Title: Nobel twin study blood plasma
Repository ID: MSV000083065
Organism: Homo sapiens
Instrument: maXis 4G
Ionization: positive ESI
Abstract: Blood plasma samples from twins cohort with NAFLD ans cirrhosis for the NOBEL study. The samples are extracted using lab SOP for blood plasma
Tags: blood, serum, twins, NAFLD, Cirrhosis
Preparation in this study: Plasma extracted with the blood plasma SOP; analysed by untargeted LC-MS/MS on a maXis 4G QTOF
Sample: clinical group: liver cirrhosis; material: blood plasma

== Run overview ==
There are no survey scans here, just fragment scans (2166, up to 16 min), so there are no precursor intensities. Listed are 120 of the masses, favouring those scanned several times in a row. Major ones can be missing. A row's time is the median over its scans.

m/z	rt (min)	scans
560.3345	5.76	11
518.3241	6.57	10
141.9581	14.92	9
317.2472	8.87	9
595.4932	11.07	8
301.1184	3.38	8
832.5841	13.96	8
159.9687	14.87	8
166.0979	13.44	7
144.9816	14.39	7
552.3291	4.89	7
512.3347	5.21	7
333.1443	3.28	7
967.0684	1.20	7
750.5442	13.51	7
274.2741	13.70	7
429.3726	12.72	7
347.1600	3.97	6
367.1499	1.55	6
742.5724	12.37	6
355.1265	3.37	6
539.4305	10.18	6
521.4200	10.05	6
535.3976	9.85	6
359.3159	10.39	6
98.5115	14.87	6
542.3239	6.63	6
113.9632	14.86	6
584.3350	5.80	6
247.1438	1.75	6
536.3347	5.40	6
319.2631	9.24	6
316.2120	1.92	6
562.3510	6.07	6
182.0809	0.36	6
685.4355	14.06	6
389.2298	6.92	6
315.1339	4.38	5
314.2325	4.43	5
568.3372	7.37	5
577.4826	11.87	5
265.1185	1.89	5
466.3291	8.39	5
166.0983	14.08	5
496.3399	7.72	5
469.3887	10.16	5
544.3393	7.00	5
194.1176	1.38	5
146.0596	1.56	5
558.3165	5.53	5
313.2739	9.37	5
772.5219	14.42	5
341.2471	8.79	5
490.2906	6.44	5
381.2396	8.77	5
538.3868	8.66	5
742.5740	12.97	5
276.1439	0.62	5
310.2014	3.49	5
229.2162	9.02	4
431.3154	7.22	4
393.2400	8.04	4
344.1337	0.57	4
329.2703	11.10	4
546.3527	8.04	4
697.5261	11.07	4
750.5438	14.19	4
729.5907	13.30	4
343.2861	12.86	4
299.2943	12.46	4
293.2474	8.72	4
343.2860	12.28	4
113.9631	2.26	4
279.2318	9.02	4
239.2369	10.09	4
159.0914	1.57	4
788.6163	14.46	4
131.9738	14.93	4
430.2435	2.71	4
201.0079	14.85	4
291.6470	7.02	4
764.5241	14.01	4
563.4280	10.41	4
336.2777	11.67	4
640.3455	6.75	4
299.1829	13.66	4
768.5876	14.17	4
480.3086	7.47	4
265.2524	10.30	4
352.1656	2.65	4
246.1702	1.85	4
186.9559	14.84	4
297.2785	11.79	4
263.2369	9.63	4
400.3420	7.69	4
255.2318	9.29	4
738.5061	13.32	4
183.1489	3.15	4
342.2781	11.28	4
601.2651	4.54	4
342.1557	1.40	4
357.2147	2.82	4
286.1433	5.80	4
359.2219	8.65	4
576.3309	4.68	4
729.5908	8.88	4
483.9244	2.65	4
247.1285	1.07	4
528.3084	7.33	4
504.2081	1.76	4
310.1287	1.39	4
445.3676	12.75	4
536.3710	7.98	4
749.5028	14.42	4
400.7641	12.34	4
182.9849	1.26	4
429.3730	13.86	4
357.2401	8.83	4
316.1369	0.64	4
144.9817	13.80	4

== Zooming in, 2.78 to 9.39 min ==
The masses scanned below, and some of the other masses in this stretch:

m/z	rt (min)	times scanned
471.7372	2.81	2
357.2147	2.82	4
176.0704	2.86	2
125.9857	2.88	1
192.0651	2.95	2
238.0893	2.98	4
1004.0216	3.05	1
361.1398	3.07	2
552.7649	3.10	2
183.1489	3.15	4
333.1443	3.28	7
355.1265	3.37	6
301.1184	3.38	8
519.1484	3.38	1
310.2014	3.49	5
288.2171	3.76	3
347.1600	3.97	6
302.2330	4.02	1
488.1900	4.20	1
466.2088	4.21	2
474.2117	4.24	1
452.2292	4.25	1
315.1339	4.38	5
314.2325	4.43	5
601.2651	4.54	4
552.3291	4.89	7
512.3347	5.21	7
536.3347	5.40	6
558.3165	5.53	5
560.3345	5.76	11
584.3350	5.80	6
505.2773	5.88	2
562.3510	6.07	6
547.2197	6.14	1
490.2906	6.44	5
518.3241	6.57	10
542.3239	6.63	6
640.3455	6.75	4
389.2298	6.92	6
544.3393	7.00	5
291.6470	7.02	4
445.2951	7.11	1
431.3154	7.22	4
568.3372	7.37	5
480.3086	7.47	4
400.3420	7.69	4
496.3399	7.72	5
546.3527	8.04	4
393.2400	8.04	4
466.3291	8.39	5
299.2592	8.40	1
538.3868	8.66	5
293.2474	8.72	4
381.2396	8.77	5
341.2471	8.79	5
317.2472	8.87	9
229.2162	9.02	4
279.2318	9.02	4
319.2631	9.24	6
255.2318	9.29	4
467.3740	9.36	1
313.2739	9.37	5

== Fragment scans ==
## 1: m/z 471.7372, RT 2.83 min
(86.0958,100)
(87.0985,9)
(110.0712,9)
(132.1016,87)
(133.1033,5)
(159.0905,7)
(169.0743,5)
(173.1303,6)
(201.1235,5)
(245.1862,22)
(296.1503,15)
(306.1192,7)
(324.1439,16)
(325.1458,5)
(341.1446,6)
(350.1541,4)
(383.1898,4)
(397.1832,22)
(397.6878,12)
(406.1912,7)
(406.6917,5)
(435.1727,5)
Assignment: Low-mass fragments fit 132.1016 C6H14NO2+, 110.0712 C5H8N3+, 86.0958 C5H12N+. No formula scored well. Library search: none.

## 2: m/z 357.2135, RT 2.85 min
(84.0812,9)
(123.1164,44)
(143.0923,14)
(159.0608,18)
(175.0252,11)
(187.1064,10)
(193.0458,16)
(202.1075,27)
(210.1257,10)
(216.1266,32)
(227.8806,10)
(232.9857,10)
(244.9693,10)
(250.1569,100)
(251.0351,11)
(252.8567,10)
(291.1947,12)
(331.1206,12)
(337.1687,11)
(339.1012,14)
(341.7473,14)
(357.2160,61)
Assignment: Low-mass fragments fit 143.0923 C5H11N4O+, 123.1164 C9H15+, 84.0812 C5H10N+. No formula scored well. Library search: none.

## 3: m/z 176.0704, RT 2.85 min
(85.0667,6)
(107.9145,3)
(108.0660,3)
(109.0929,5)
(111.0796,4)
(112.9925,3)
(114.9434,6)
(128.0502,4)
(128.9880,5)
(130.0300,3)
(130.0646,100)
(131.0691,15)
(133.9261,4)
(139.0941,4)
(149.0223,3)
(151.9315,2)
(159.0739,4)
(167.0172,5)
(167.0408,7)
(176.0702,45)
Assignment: C10H10NO2+; most likely C10H9NO2 as [M+H]+. No structure assigned. This scan alone may not settle the call. (p = 0.92).
Ranked candidates for C10H9NO2 [M+H]+: Indole-3-acetic acid, O=C(O)Cc1c[nH]c2ccccc12: 25%; 3,4-dihydroisoquinoline-3-carboxylic acid, O=C(O)C1Cc2ccccc2C=N1: 4%; other: 71%
Peak formulas, by exact mass: 130.0646 C9H8N+; 176.0702 C10H10NO2+ (precursor)

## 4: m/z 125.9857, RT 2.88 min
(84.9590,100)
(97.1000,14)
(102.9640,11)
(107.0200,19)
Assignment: Likely inorganic or metal-containing ion. (p = 0.65)

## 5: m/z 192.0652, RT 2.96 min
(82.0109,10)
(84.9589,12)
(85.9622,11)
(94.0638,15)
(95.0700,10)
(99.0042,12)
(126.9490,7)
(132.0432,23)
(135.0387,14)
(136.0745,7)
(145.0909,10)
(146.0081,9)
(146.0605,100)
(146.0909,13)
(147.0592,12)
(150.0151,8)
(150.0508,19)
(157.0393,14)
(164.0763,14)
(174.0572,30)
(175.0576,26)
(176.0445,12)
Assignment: C10H10NO3+; most likely C10H9NO3 as [M+H]+. No structure assigned.

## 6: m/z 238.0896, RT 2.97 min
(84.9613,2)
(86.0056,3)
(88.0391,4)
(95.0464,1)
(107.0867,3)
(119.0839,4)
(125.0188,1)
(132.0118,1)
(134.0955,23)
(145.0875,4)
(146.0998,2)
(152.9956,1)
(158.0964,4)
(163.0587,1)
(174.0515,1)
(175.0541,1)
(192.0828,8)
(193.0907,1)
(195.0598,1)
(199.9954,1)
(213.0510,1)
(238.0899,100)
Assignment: Ion formula probably C12H16NO2S+. (p = 0.78).
Ranked candidates for C12H15NO2S [M+H]+: 2-(1-phenylethyl)-1,3-thiazolidine-4-carboxylic acid, CC(c1ccccc1)C1NC(C(=O)O)CS1: 7%; 2-(4-ethylphenyl)-1,3-thiazolidine-4-carboxylic acid, CCc1ccc(C2NC(C(=O)O)CS2)cc1: 4%; 2-(3,4-dimethylphenyl)-1,3-thiazolidine-4-carboxylic acid, Cc1ccc(C2NC(C(=O)O)CS2)cc1C: 3%; other: 86%
Peak formulas, by exact mass: 86.0056 C3H4NS+; 88.0391 C3H6NO2+; 132.0118 C4H6NO2S+; 134.0955 C9H12N+; 145.0875 C10H11N+•; 158.0964 C11H12N+; 192.0828 C11H14NS+; 238.0899 C12H16NO2S+ (precursor)

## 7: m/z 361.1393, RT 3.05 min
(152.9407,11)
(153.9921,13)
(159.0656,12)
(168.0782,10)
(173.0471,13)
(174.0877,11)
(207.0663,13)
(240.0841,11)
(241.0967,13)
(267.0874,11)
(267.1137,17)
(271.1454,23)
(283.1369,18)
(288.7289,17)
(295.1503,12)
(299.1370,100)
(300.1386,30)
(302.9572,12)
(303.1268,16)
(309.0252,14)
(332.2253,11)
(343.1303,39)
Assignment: Ion formula probably C18H21N2O6+.

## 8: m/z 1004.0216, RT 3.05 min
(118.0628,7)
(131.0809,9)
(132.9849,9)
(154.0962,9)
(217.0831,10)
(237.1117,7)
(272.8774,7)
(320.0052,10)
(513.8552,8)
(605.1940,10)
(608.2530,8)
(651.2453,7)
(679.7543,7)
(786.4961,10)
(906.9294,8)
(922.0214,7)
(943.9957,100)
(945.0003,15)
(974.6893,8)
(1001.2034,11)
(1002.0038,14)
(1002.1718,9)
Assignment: Mass differences fit C2H4O2 to 943.9957. Low-mass fragments fit 131.0809 C5H11N2O2+. No formula scored well. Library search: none.

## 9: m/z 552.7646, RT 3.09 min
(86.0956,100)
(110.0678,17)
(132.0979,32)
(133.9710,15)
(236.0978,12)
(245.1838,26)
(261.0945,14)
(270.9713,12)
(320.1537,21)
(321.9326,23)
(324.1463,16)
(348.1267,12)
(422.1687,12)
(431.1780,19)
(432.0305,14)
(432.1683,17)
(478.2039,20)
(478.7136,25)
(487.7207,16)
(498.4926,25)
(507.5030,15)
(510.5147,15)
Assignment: Low-mass fragments fit 86.0956 C5H12N+. No formula scored well. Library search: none.

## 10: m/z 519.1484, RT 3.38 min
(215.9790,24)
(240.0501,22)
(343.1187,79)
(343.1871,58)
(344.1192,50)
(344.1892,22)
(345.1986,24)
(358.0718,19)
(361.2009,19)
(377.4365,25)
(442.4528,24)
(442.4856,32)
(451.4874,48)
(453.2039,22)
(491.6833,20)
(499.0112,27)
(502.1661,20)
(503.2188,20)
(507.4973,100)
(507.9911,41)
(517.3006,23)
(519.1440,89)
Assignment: Ion formula probably C23H28NaO12+. This scan alone may not settle the call. Much of the strong signal is not assigned to this ion.

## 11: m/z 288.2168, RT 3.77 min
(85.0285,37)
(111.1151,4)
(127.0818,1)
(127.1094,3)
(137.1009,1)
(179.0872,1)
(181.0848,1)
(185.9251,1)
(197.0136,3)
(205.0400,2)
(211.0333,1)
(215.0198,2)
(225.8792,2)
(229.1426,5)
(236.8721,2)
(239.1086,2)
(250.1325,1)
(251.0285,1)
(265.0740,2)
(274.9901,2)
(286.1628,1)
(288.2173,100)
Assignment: Ion formula C15H30NO4+; adduct and structure open. (p = 1.00). Likely class: Fatty Acyls.
Peak formulas, by exact mass: 85.0285 C4H5O2+; 229.1426 C12H21O4+; 288.2173 C15H30NO4+ (precursor)

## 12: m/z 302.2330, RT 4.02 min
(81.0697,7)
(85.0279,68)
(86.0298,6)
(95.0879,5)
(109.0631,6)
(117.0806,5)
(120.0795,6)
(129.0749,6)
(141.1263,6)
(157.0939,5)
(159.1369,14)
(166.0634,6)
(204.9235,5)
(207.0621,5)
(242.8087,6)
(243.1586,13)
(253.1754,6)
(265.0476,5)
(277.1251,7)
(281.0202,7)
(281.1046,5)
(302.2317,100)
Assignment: Ion formula C16H32NO4+; adduct and structure open. (p = 0.98). Likely class: Fatty Acyls.
Peak formulas, by exact mass: 81.0697 C6H9+; 85.0279 C4H5O2+; 120.0795 C8H10N+; 141.1263 C9H17O+; 159.1369 C9H19O2+; 243.1586 C13H23O4+; 302.2317 C16H32NO4+ (precursor)

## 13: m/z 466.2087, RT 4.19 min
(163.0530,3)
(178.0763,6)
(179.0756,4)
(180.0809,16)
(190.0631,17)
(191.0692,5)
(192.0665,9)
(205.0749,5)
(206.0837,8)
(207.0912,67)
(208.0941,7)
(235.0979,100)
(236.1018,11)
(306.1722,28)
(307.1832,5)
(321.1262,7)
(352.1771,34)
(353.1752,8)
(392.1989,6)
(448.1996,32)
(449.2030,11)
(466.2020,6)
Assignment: C24H28N5O5+; most likely C24H27N5O5 as [M+H]+. No structure assigned. (p = 0.94).
Ranked candidates for C24H27N5O5 [M+H]+: CC(C)C(C(=O)O)N(Cc1ccc(-c2ccccc2-c2nn[nH]n2)cc1)C(=O)CCCC(=O)O (in silico): 22%; other: 78%
Peak formulas, by exact mass: 180.0809 C13H10N+; 205.0749 C14H9N2+; 207.0912 C14H11N2+; 235.0979 C14H11N4+; 306.1722 C20H22N2O+•; 466.2020 C24H28N5O5+ (precursor)

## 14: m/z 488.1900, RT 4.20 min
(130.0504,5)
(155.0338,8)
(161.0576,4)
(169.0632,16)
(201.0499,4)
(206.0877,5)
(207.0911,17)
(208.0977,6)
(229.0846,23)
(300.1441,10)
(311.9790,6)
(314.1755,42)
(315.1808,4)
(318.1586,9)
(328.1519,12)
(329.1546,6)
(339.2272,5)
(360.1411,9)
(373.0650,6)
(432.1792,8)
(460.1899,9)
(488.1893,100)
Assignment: Comes out with scan 13, and together they fit one molecule, C24H27N5O5, as [M+H]+ there and [M+Na]+ here. The ion is then C24H27N5NaO5+.
Peak formulas, by exact mass: 130.0504 C5H8NO3+; 161.0576 C8H10NaO2+; 169.0632 C10H7N3+•; 201.0499 C7H9N2O5+; 206.0877 C5H12N5O4+; 207.0911 C14H11N2+; 229.0846 C14H13O3+; 300.1441 C15H18N5O2+; 314.1755 C19H24NO3+; 318.1586 C20H20N3O+; 360.1411 C18H19N5NaO2+; 373.0650 C18H12N3NaO5+•; 432.1792 C24H24N4O4+•; 488.1893 C24H27N5NaO5+ (precursor)

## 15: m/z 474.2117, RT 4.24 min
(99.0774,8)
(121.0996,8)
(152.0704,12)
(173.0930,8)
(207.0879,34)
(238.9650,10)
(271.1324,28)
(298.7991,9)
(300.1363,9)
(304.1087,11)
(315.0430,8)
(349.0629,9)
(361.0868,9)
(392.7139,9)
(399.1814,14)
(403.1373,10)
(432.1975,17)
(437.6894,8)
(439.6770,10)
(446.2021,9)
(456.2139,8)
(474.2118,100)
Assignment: Likely Valeryl-4-hydroxyvalsartan, CC(O)CCC(=O)N(Cc1ccc(-c2ccccc2-c2nn[nH]n2)cc1)C(C(=O)O)C(C)C (C24H29N5O4, [M+Na]+).

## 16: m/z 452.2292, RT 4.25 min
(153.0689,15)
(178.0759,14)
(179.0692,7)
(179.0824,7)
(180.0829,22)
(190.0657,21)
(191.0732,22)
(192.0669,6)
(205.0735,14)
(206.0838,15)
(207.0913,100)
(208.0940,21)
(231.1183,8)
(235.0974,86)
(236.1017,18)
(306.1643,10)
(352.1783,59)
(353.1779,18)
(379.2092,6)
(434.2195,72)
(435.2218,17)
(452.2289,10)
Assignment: Elutes with scan 15, and the two masses fit one molecule, C24H29N5O4, as [M+Na]+ there and [M+H]+ here. Likely Valeryl-4-hydroxyvalsartan, CC(O)CCC(=O)N(Cc1ccc(-c2ccccc2-c2nn[nH]n2)cc1)C(C(=O)O)C(C)C (C24H29N5O4, [M+H]+). (p = 0.86).
Ranked candidates for C24H29N5O4 [M+H]+: Valeryl-4-hydroxyvalsartan, CC(O)CCC(=O)N(Cc1ccc(-c2ccccc2-c2nn[nH]n2)cc1)C(C(=O)O)C(C)C: 86%; other: 14%
Peak formulas, by exact mass: 153.0689 C12H9+; 179.0692 C10H11O3+; 191.0732 C14H9N+•; 205.0735 C11H11NO3+•; 206.0838 C14H10N2+•; 207.0913 C14H11N2+; 235.0974 C14H11N4+ from *Cc1ccc(-c2ccccc2-c2nn[nH]n2)cc1; 352.1783 C21H24N2O3+•; 452.2289 C24H30N5O4+ (precursor)

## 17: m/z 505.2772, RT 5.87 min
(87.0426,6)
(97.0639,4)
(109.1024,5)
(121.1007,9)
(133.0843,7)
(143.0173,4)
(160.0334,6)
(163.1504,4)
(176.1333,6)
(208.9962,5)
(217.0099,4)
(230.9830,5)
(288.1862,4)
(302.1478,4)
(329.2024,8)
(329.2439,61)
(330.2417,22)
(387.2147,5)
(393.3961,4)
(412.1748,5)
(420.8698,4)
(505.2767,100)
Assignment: Ion formula C26H42NaO8+; adduct and structure open. (p = 0.94).
Peak formulas, by exact mass: 97.0639 C6H9O+; 121.1007 C9H13+; 217.0099 C9H6NaO5+; 329.2439 C20H34NaO2+; 505.2767 C26H42NaO8+ (precursor)

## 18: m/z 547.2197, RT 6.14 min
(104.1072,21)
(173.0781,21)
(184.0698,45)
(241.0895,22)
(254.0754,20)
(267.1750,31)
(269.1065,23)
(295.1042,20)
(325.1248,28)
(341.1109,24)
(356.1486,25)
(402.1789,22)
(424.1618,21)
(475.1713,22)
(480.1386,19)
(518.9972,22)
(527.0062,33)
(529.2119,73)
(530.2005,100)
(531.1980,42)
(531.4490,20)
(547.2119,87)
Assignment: Low-mass fragments fit 104.1072 C5H14NO+. No formula scored well. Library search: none.

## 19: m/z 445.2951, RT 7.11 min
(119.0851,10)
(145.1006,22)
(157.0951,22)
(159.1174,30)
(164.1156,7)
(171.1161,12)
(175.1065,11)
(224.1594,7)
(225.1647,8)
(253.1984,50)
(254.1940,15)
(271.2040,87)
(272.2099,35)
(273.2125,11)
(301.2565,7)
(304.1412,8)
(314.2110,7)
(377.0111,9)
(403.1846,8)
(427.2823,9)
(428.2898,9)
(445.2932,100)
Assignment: Ion formula C27H41O5+; adduct and structure open. (p = 0.92). Likely class: Steroids and steroid derivatives.
Ranked candidates for C27H40O5 [M+H]+: CC12CCC3C(CC=C4CC(OC(=O)CCCCCCC(=O)O)CCC43C)C1CCC2=O: 10%; other: 90%
Peak formulas, by exact mass: 119.0851 C9H11+; 145.1006 C11H13+; 159.1174 C12H15+; 171.1161 C13H15+; 271.2040 C19H27O+; 427.2823 C27H39O4+; 428.2898 C27H40O4+•; 445.2932 C27H41O5+ (precursor)

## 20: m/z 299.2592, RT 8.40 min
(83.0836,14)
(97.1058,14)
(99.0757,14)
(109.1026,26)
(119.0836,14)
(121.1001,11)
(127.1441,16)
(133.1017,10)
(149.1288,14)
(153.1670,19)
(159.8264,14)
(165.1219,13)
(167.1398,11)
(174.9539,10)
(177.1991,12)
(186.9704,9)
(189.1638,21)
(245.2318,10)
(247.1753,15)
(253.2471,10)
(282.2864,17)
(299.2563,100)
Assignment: Ion formula C18H35O3+; adduct and structure open. This scan alone may not settle the call. Much of the strong signal is not assigned to this ion.

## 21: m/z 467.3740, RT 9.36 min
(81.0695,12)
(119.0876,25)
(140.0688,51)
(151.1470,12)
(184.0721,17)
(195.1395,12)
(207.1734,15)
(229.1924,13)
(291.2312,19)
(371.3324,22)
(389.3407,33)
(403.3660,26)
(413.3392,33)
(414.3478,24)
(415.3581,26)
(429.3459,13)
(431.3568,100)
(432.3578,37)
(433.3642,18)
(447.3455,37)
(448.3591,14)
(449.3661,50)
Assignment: Ion formula probably C28H51O5+. This scan alone may not settle the call.

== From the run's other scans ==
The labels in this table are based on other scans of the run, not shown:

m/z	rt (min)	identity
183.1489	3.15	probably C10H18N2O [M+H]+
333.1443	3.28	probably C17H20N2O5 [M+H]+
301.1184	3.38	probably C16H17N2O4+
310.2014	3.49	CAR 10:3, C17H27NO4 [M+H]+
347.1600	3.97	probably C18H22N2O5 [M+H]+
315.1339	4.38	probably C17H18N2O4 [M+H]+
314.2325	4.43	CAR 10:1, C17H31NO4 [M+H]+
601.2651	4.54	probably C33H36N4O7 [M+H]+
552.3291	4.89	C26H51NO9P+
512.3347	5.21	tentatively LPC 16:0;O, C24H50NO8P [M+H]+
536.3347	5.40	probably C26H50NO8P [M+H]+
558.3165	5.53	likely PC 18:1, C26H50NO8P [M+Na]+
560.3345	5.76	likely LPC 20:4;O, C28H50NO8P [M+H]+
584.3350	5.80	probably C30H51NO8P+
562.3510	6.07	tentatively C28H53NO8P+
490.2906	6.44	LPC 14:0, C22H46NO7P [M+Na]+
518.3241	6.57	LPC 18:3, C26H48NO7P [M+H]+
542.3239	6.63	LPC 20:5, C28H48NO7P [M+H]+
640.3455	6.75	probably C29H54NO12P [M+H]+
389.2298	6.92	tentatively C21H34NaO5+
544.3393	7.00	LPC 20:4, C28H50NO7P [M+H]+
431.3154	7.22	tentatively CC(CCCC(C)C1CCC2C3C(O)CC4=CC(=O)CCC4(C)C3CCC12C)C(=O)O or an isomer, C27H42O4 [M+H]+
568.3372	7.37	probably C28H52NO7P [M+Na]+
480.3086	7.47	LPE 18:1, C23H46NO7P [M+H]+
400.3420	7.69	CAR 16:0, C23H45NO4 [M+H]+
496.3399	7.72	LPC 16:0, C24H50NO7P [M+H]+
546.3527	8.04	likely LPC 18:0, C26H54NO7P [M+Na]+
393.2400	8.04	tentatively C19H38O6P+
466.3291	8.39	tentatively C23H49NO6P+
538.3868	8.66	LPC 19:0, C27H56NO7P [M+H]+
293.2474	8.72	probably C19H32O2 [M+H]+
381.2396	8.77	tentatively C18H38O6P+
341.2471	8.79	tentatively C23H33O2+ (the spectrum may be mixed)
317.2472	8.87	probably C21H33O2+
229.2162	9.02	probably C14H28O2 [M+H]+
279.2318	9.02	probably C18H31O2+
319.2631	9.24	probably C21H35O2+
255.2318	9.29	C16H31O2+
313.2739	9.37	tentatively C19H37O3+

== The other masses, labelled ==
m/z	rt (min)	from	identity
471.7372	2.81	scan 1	unknown
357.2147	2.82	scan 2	unknown
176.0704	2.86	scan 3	probably C10H9NO2 [M+H]+
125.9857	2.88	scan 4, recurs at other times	probably an inorganic or metal-containing ion (perhaps background, or a peak's tail)
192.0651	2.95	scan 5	probably C10H9NO3 [M+H]+
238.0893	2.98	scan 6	tentatively C12H16NO2S+
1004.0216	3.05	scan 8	unknown
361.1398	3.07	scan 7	tentatively C18H21N2O6+
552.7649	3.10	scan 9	unknown
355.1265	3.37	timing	probably [M+Na]+ of the molecule that gives 333.1443 (C17H20N2O5)
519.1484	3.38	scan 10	tentatively C23H28NaO12+ (the spectrum may be mixed)
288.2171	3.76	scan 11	C15H30NO4+
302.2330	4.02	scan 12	C16H32NO4+
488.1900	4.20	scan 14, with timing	probably [M+Na]+ of the molecule that gives 466.2088 (C24H27N5O5)
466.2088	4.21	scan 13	probably C24H27N5O5 [M+H]+
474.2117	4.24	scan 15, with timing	probably [M+Na]+ of the molecule that gives 452.2292 (likely Valeryl-4-hydroxyvalsartan)
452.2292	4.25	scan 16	likely Valeryl-4-hydroxyvalsartan, C24H29N5O4 [M+H]+
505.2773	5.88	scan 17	C26H42NaO8+
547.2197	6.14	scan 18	unknown
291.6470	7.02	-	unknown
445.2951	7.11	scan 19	C27H41O5+
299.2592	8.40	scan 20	probably C18H35O3+ (the spectrum may be mixed)
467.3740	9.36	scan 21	tentatively C28H51O5+

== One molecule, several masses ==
- At 3.28 min, 2 masses probably come from one molecule, C17H20N2O5: 333.1443 [M+H]+ and 355.1265 [M+Na]+.
- At 4.21 min, 2 masses probably come from one molecule, C24H27N5O5: 466.2088 [M+H]+ and 488.1900 [M+Na]+.
- At 4.25 min, 2 masses probably come from one molecule, likely Valeryl-4-hydroxyvalsartan (C24H29N5O4): 452.2292 [M+H]+ and 474.2117 [M+Na]+.